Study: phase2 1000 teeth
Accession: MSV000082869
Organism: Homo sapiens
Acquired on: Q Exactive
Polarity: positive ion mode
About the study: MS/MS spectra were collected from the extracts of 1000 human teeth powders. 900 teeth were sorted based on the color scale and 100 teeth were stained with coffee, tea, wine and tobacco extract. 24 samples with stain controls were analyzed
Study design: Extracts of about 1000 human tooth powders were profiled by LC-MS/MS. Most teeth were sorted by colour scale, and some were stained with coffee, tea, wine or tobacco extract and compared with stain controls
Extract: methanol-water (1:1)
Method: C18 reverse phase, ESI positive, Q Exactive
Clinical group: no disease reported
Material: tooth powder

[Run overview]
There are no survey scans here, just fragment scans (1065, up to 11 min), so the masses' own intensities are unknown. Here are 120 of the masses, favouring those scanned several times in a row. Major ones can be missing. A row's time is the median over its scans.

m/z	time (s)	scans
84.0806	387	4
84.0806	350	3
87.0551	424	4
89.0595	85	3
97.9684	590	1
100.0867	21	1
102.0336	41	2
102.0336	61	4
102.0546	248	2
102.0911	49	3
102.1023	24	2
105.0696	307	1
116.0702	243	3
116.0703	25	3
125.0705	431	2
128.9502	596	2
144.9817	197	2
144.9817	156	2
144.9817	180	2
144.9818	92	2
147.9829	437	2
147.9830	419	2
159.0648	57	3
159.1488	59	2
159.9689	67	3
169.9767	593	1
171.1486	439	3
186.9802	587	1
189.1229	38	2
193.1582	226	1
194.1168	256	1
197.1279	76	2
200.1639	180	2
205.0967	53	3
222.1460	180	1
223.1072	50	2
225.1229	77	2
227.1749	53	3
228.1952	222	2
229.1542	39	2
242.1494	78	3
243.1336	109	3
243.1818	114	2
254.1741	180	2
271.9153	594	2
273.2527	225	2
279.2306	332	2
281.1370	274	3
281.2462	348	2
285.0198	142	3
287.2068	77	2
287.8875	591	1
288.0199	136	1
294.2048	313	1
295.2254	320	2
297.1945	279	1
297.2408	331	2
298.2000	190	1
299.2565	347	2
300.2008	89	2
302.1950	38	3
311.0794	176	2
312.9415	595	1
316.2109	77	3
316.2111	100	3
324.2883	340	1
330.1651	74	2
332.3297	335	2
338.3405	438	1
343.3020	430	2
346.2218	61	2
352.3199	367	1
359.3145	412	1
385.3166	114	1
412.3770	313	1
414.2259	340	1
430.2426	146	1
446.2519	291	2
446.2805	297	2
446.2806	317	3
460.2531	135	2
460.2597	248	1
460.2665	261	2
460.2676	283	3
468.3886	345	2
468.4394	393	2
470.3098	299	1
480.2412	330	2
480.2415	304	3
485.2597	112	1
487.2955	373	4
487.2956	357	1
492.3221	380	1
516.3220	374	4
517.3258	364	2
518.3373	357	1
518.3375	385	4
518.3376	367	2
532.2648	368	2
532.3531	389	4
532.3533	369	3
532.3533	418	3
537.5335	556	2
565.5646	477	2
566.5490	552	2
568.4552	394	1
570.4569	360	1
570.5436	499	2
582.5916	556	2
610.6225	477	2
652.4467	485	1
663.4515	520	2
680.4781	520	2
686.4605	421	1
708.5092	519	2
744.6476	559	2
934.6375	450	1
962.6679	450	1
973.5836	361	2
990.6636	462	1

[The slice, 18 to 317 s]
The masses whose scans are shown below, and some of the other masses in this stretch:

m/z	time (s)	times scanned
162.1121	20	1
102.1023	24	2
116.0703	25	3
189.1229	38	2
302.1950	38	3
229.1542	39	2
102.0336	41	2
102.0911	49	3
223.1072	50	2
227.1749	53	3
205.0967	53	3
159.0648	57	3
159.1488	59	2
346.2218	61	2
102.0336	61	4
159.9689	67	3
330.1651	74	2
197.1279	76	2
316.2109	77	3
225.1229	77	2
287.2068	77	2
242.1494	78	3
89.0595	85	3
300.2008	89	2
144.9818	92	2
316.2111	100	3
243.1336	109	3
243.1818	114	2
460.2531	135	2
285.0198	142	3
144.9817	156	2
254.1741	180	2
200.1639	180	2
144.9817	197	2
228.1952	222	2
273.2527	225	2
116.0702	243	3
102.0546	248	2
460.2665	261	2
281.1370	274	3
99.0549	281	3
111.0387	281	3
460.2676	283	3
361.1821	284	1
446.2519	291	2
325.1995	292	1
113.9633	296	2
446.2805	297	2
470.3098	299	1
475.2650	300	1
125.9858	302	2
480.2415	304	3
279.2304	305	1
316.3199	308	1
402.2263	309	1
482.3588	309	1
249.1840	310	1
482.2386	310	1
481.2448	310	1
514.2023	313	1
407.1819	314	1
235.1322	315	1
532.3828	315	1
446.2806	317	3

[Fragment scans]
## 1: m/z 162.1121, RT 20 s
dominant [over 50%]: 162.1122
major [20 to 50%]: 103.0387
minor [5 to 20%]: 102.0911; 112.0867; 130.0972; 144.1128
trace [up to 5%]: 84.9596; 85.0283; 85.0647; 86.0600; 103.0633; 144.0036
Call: Composition C7H16NO3+; not identified further. Likely class: Organonitrogen compounds.
Annotated peaks:
- 162.1122 C7H16NO3+ (precursor)
- 103.0387 C4H7O3+ (C3H9N lost)
- 102.0911 C5H12NO+ (C2H4O2 lost)
- 86.0600 C4H8NO+ (C3H8O2 lost)
- 85.0647 C5H9O+ (C2H7NO2 lost)
- 85.0283 C4H5O2+

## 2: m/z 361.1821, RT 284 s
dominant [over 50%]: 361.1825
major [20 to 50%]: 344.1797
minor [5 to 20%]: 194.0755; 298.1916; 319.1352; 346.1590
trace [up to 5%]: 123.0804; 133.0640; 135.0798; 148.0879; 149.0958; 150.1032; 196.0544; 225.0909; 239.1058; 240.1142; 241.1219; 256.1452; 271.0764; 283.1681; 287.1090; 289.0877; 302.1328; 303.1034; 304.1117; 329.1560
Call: Neutral losses: C3H6 to 319.1352. Candidate ion formulas, none certain: C21H29O3S+, score 0.85. Under C21H29O3S+: assigned product ions: 329.1560 C20H25O2S+, 319.1352 C18H23O3S+, 287.1090 C17H19O2S+, 283.1681 C19H23O2+, 241.1219 C16H17O2+, 225.0909 C15H13O2+, 149.0958 C10H13O+, 135.0798 C9H11O+. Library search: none.

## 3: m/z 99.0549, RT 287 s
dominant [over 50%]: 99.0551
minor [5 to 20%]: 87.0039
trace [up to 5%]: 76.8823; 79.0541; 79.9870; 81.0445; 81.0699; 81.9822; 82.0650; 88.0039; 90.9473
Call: Ion C4H7N2O+, likely [M+H]+ of C4H6N2O; structure open.

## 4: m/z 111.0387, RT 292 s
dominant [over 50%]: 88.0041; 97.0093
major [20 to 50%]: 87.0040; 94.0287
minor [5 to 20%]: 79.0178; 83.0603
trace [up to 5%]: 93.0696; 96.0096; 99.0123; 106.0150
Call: No formula scored well. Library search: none.

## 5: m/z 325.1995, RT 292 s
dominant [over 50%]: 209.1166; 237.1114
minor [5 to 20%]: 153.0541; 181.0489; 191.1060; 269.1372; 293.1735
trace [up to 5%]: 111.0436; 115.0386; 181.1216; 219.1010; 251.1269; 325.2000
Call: Ion C18H29O5+, likely [M+H]+ of C18H28O5; structure open.
Annotated peaks:
- 325.2000 C18H29O5+ (precursor)
- 293.1735 C17H25O4+ (CH4O lost)
- 269.1372 C14H21O5+ (C4H8 lost)
- 237.1114 C13H17O4+ (C5H12O lost)
- 209.1166 C12H17O3+
- 191.1060 C12H15O2+
- 181.0489 C9H9O4+
- 153.0541 C8H9O3+
- 111.0436 C6H7O2+

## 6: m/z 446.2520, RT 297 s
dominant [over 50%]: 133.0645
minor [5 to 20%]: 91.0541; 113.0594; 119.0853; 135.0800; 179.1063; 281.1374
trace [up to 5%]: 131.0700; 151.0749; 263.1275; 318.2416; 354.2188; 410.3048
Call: Ion C25H36NO6+, likely [M+NH4]+ of C25H32O6; structure open.
Annotated peaks:
- 281.1374 C15H21O5+
- 179.1063 C11H15O2+
- 135.0800 C9H11O+
- 133.0645 C9H9O+
- 131.0700 C6H11O3+
- 119.0853 C9H11+
- 113.0594 C6H9O2+
- 91.0541 C7H7+
Chance of each structure for C25H32O6 [M+NH4]+:
- Cc1ccc(C2OC3COC(c4ccc(C(C)C)cc4)OC3C(C(O)CO)O2)cc1C 18%
- Cc1ccc(C2OCC3OC(c4ccc(C(C)C)cc4)OC(C(O)CO)C3O2)cc1C 10%
- Cc1ccc(C2OC(C(O)CO)C3OC(c4ccc(C)c(C)c4)OC(C)C3O2)cc1C 5%
- not listed 67%

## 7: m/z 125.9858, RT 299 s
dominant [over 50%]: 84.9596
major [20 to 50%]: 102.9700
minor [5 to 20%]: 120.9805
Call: Reads as calcium adduct ion (CaC3H4NO2+).

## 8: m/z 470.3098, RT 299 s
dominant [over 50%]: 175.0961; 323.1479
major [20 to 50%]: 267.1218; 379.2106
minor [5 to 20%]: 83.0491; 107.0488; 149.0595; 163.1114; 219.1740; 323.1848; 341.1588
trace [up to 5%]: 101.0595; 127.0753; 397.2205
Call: Ion C25H44NO7+, likely [M+NH4]+ of C25H40O7; structure open.
Annotated peaks:
- 341.1588 C17H25O7+
- 323.1848 C18H27O5+
- 267.1218 C14H19O5+
- 219.1740 C15H23O+
- 175.0961 C8H15O4+
- 163.1114 C11H15O+
- 149.0595 C9H9O2+
- 107.0488 C7H7O+
- 101.0595 C5H9O2+
- 83.0491 C5H7O+
Chance of each structure for C25H40O7 [M+NH4]+:
- CCC(=O)OCC(CO)(CO)COC(=O)CCc1cc(C(C)(C)C)c(O)c(C(C)(C)C)c1 (in silico) 20%
- not listed 80%

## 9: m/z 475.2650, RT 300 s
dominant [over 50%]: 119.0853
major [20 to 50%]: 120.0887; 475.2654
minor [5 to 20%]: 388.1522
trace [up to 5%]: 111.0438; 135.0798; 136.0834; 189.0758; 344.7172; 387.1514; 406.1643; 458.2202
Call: Elutes with scan 8, and together they fit one molecule, C25H40O7, as [M+NH4]+ there and [M+Na]+ here. So this ion is probably C25H40NaO7+.
Annotated peaks:
- 475.2654 C25H40NaO7+ (precursor)
- 119.0853 C9H11+

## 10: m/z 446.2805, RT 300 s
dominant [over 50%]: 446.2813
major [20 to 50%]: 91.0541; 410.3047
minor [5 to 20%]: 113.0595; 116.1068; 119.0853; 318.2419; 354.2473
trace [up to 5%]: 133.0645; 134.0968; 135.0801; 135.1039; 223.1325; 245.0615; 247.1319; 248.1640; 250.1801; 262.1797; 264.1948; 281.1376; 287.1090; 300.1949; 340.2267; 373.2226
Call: Tentatively Strepthonium A, CC(C)(C)CC(C)(C)c1ccc(OCCOCC[N+](C)(C)Cc2ccccc2)c(Cl)c1 (C27H41ClNO2, [M]+). Likely class: Benzene and substituted derivatives. This scan alone may not settle the call.
Annotated peaks:
- 446.2813 C27H41ClNO2+ (precursor)
- 410.3047 C27H40NO2+ (HCl lost)
- 340.2267 C22H30NO2+
- 318.2419 C20H32NO2+
- 262.1797 C16H24NO2+
- 248.1640 C15H22NO2+
- 135.0801 C9H11O+
- 133.0645 C9H9O+
- 119.0853 C9H11+
- 116.1068 C6H14NO+
- 113.0595 C6H9O2+
- 91.0541 C7H7+
Chance of each structure for C27H41ClNO2 [M]+:
- Strepthonium A, CC(C)(C)CC(C)(C)c1ccc(OCCOCC[N+](C)(C)Cc2ccccc2)c(Cl)c1 59%
- not listed 41%

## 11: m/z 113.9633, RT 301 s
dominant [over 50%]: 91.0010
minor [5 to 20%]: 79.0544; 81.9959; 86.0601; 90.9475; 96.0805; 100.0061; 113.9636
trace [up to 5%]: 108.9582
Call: No formula scored well. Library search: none.

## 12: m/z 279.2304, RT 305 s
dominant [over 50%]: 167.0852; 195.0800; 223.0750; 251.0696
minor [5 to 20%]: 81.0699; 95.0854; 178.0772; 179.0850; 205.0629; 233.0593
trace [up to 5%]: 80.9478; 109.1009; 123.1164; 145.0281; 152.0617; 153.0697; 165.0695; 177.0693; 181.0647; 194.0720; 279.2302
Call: Composition C18H31O2+; not identified further. This scan alone may not settle the call. Some main peaks are unassigned, so the spectrum may be mixed.

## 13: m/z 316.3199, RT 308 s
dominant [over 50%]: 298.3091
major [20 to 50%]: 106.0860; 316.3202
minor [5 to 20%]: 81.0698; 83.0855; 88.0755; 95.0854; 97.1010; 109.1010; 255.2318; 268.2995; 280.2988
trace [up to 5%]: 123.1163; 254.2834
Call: Composition C19H42NO2+; not identified further.
Annotated peaks:
- 316.3202 C19H42NO2+ (precursor)
- 298.3091 C19H40NO+ (H2O lost)
- 280.2988 C19H38N+ (2 H2O lost)
- 268.2995 C18H38N+ (CH4O2 lost)
- 123.1163 C9H15+
- 109.1010 C8H13+
- 97.1010 C7H13+
- 95.0854 C7H11+
- 83.0855 C6H11+
- 81.0698 C6H9+

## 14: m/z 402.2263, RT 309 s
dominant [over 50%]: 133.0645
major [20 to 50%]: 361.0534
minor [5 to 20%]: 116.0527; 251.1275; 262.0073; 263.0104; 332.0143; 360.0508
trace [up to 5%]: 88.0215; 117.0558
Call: Ion C23H32NO5+, likely [M+NH4]+ of C23H28O5; structure open. Likely class: Benzene and substituted derivatives. This scan alone may not settle the call.
Annotated peaks:
- 251.1275 C14H19O4+
- 133.0645 C9H9O+
Chance of each structure for C23H28O5 [M+NH4]+:
- C=C(C)C(=O)OCCOc1ccc(C(C)(C)c2ccc(OCCO)cc2)cc1 (in silico) 18%
- not listed 82%

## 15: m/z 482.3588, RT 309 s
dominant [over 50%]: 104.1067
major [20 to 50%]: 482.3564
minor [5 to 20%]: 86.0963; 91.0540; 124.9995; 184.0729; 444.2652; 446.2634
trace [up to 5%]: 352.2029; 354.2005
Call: Probably LPC O-16:0, C24H52NO6P, as [M+H]+.
Annotated peaks:
- 482.3564 C24H53NO6P+ (precursor)
- 184.0729 C5H15NO4P+
- 124.9995 C2H6O4P+
- 104.1067 C5H14NO+
- 91.0540 C7H7+
- 86.0963 C5H12N+

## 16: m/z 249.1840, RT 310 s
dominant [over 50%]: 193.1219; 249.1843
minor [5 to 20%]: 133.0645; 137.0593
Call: Tentatively 3',5'-Bis(tert-butyl)-4'-hydroxyacetophenone, CC(=O)c1cc(C(C)(C)C)c(O)c(C(C)(C)C)c1 (C16H24O2, [M+H]+).
Annotated peaks:
- 249.1843 C16H25O2+ (precursor)
- 193.1219 C12H17O2+ (C4H8 lost)
- 137.0593 C8H9O2+
- 133.0645 C9H9O+
Chance of each structure for C16H24O2 [M+H]+:
- 3',5'-Bis(tert-butyl)-4'-hydroxyacetophenone, CC(=O)c1cc(C(C)(C)C)c(O)c(C(C)(C)C)c1 59%
- 2,5-bis(3-methylbutyl)cyclohexa-2,5-diene-1,4-dione, CC(C)CCC1=CC(=O)C(CCC(C)C)=CC1=O 5%
- 1-(3,5-dibutyl-4-hydroxyphenyl)ethanone, CCCCc1cc(C(C)=O)cc(CCCC)c1O 3%
- not listed 33%

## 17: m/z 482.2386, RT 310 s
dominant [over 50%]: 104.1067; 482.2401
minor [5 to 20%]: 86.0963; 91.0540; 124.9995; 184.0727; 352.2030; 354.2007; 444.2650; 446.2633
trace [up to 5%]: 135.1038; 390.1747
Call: Low-mass fragments fit 104.1067 C5H14NO+, 91.0540 C7H7+, 86.0963 C5H12N+. Often a marker: 104.1067 (choline); isomers are possible. No formula scored well. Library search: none.

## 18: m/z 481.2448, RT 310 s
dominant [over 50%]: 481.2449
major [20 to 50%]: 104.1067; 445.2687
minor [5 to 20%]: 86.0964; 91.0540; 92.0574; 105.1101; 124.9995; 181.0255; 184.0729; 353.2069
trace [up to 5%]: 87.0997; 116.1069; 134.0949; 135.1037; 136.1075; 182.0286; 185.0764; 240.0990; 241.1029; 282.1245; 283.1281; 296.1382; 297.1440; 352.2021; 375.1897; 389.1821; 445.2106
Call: Neutral losses: HCl to 445.2687, C5H7NO3 to 352.2021. Low-mass fragments fit 116.1069 C6H14NO+, 104.1067 C5H14NO+, 91.0540 C7H7+, 86.0964 C5H12N+. Often a marker: 104.1067 (choline), 91.0540 (benzyl or tropylium); isomers are possible. No formula scored well. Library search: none.

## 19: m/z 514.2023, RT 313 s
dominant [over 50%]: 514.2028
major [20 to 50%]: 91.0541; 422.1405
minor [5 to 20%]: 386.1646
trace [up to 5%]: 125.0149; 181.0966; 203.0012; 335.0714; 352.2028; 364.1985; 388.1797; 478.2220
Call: Best ion formula, uncertain: C25H33NNaO9+. This ion alone may not settle the call.
Annotated peaks:
- 514.2028 C25H33NNaO9+ (precursor)
- 422.1405 C18H25NNaO9+ (C7H8 lost)
- 91.0541 C7H7+

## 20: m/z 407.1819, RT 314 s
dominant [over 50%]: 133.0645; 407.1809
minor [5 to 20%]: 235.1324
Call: Best ion formula, uncertain: C23H28NaO5+. Likely class: Benzene and substituted derivatives.
Annotated peaks:
- 407.1809 C23H28NaO5+ (precursor)
- 235.1324 C14H19O3+
- 133.0645 C9H9O+

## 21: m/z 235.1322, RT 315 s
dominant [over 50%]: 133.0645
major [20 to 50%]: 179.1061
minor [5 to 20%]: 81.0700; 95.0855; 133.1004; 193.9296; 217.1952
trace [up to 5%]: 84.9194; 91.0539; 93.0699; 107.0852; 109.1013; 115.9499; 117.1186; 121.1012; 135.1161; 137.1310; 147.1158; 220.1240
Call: Ion C14H19O3+, likely [M+H]+ of C14H18O3; structure open.
Annotated peaks:
- 179.1061 C11H15O2+ (C3H4O lost)
- 147.1158 C11H15+ (C3H4O3 lost)
- 135.1161 C10H15+
- 133.1004 C10H13+
- 133.0645 C9H9O+
- 121.1012 C9H13+
- 109.1013 C8H13+
- 95.0855 C7H11+
- 93.0699 C7H9+
- 81.0700 C6H9+

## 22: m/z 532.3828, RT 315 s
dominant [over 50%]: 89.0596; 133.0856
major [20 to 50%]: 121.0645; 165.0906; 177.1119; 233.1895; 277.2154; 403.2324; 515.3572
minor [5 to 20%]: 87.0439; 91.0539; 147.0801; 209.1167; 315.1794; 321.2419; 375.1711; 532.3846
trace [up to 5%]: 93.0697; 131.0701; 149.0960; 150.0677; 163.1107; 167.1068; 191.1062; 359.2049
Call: Likely CC(C)(C)CC(C)(C)c1ccc(OCCOCCOCCOCCOCCOCCOCCO)cc1 (C28H50O8, [M+NH4]+). Likely class: Benzene and substituted derivatives.
Annotated peaks:
- 532.3846 C28H54NO8+ (precursor)
- 515.3572 C28H51O8+ (NH3 lost)
- 403.2324 C20H35O8+ from *c1ccc(OCCOCCOCCOCCOCCOCCOCCO)cc1
- 315.1794 C16H27O6+
- 277.2154 C18H29O2+ from *CCOCCOc1ccc(C(C)(C)CC(C)(C)C)cc1
- 233.1895 C16H25O+ from *CCOc1ccc(C(C)(C)CC(C)(C)C)cc1
- 209.1167 C12H17O3+
- 191.1062 C12H15O2+
- 165.0906 C10H13O2+
- 149.0960 C10H13O+
- 147.0801 C10H11O+
- 121.0645 C8H9O+
- 93.0697 C7H9+
- 91.0539 C7H7+
- 87.0439 C4H7O2+
Chance of each structure for C28H50O8 [M+NH4]+:
- CC(C)(C)CC(C)(C)c1ccc(OCCOCCOCCOCCOCCOCCOCCO)cc1 78%
- not listed 22%

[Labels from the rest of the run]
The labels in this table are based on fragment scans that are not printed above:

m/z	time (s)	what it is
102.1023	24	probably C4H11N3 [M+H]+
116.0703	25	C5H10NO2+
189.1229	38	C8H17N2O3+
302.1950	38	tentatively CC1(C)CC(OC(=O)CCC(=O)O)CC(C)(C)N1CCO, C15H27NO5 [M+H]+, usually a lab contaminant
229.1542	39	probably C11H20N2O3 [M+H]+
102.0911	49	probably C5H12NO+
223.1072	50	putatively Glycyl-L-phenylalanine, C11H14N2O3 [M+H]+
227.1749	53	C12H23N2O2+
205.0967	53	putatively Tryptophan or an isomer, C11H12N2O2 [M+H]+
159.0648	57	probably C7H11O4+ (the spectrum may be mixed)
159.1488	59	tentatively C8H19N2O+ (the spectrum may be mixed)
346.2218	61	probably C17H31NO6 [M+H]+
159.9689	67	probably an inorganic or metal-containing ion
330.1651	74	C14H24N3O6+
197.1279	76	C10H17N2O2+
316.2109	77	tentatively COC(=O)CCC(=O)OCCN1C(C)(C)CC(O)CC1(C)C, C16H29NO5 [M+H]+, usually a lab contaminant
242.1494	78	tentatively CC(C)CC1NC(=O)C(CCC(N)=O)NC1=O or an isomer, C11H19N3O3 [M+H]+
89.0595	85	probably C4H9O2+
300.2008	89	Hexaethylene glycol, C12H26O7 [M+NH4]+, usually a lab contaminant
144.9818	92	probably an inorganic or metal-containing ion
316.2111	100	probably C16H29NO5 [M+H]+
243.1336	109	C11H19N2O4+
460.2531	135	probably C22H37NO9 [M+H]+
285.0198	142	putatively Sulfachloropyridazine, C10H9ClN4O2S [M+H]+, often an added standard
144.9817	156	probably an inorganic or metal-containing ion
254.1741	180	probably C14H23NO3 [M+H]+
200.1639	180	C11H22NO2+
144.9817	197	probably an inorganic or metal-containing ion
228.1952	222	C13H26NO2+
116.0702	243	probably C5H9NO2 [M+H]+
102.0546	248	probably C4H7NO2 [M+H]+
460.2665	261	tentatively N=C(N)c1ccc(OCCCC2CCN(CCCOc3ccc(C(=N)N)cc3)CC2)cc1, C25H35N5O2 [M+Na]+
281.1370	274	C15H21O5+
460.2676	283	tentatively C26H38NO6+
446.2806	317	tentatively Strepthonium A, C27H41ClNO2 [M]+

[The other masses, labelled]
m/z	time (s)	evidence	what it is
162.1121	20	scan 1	C7H16NO3+
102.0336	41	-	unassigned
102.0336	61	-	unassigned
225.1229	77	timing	probably [M+H-NH3]+ of the molecule that gives 242.1494 (tentatively CC(C)CC1NC(=O)C(CCC(N)=O)NC1=O or an isomer)
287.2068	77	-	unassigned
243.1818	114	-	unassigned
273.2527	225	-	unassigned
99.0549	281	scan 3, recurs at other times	probably C4H6N2O [M+H]+ (perhaps background, or a peak's tail)
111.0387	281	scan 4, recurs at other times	unassigned (perhaps background, or a peak's tail)
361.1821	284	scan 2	unassigned
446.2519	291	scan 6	probably C25H32O6 [M+NH4]+
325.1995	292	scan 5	probably C18H28O5 [M+H]+
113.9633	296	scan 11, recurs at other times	unassigned (perhaps background, or a peak's tail)
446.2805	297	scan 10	tentatively Strepthonium A, C27H41ClNO2 [M]+
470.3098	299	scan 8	probably C25H40O7 [M+NH4]+
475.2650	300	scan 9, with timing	probably [M+Na]+ of the molecule that gives 470.3098 (C25H40O7)
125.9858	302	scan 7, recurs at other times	probably a calcium adduct ion (perhaps background, or a peak's tail)
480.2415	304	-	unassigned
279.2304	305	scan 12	probably C18H31O2+ (the spectrum may be mixed)
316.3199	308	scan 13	C19H42NO2+
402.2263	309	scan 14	probably C23H28O5 [M+NH4]+
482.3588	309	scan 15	likely LPC O-16:0, C24H52NO6P [M+H]+
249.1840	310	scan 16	tentatively 3',5'-Bis(tert-butyl)-4'-hydroxyacetophenone, C16H24O2 [M+H]+, usually a lab contaminant
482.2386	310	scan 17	unassigned
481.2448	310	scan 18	unassigned
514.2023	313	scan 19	tentatively C25H33NNaO9+
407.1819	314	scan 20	tentatively C23H28NaO5+
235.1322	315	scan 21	probably C14H18O3 [M+H]+
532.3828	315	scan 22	likely CC(C)(C)CC(C)(C)c1ccc(OCCOCCOCCOCCOCCOCCOCCO)cc1, C28H50O8 [M+NH4]+, usually a lab contaminant

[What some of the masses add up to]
- At 78 s, 2 masses probably come from one molecule, tentatively CC(C)CC1NC(=O)C(CCC(N)=O)NC1=O or an isomer (C11H19N3O3): 242.1494 [M+H]+ and 225.1229 [M+H-NH3]+.
- At 299 s, 2 masses probably come from one molecule, C25H40O7: 470.3098 [M+NH4]+ and 475.2650 [M+Na]+.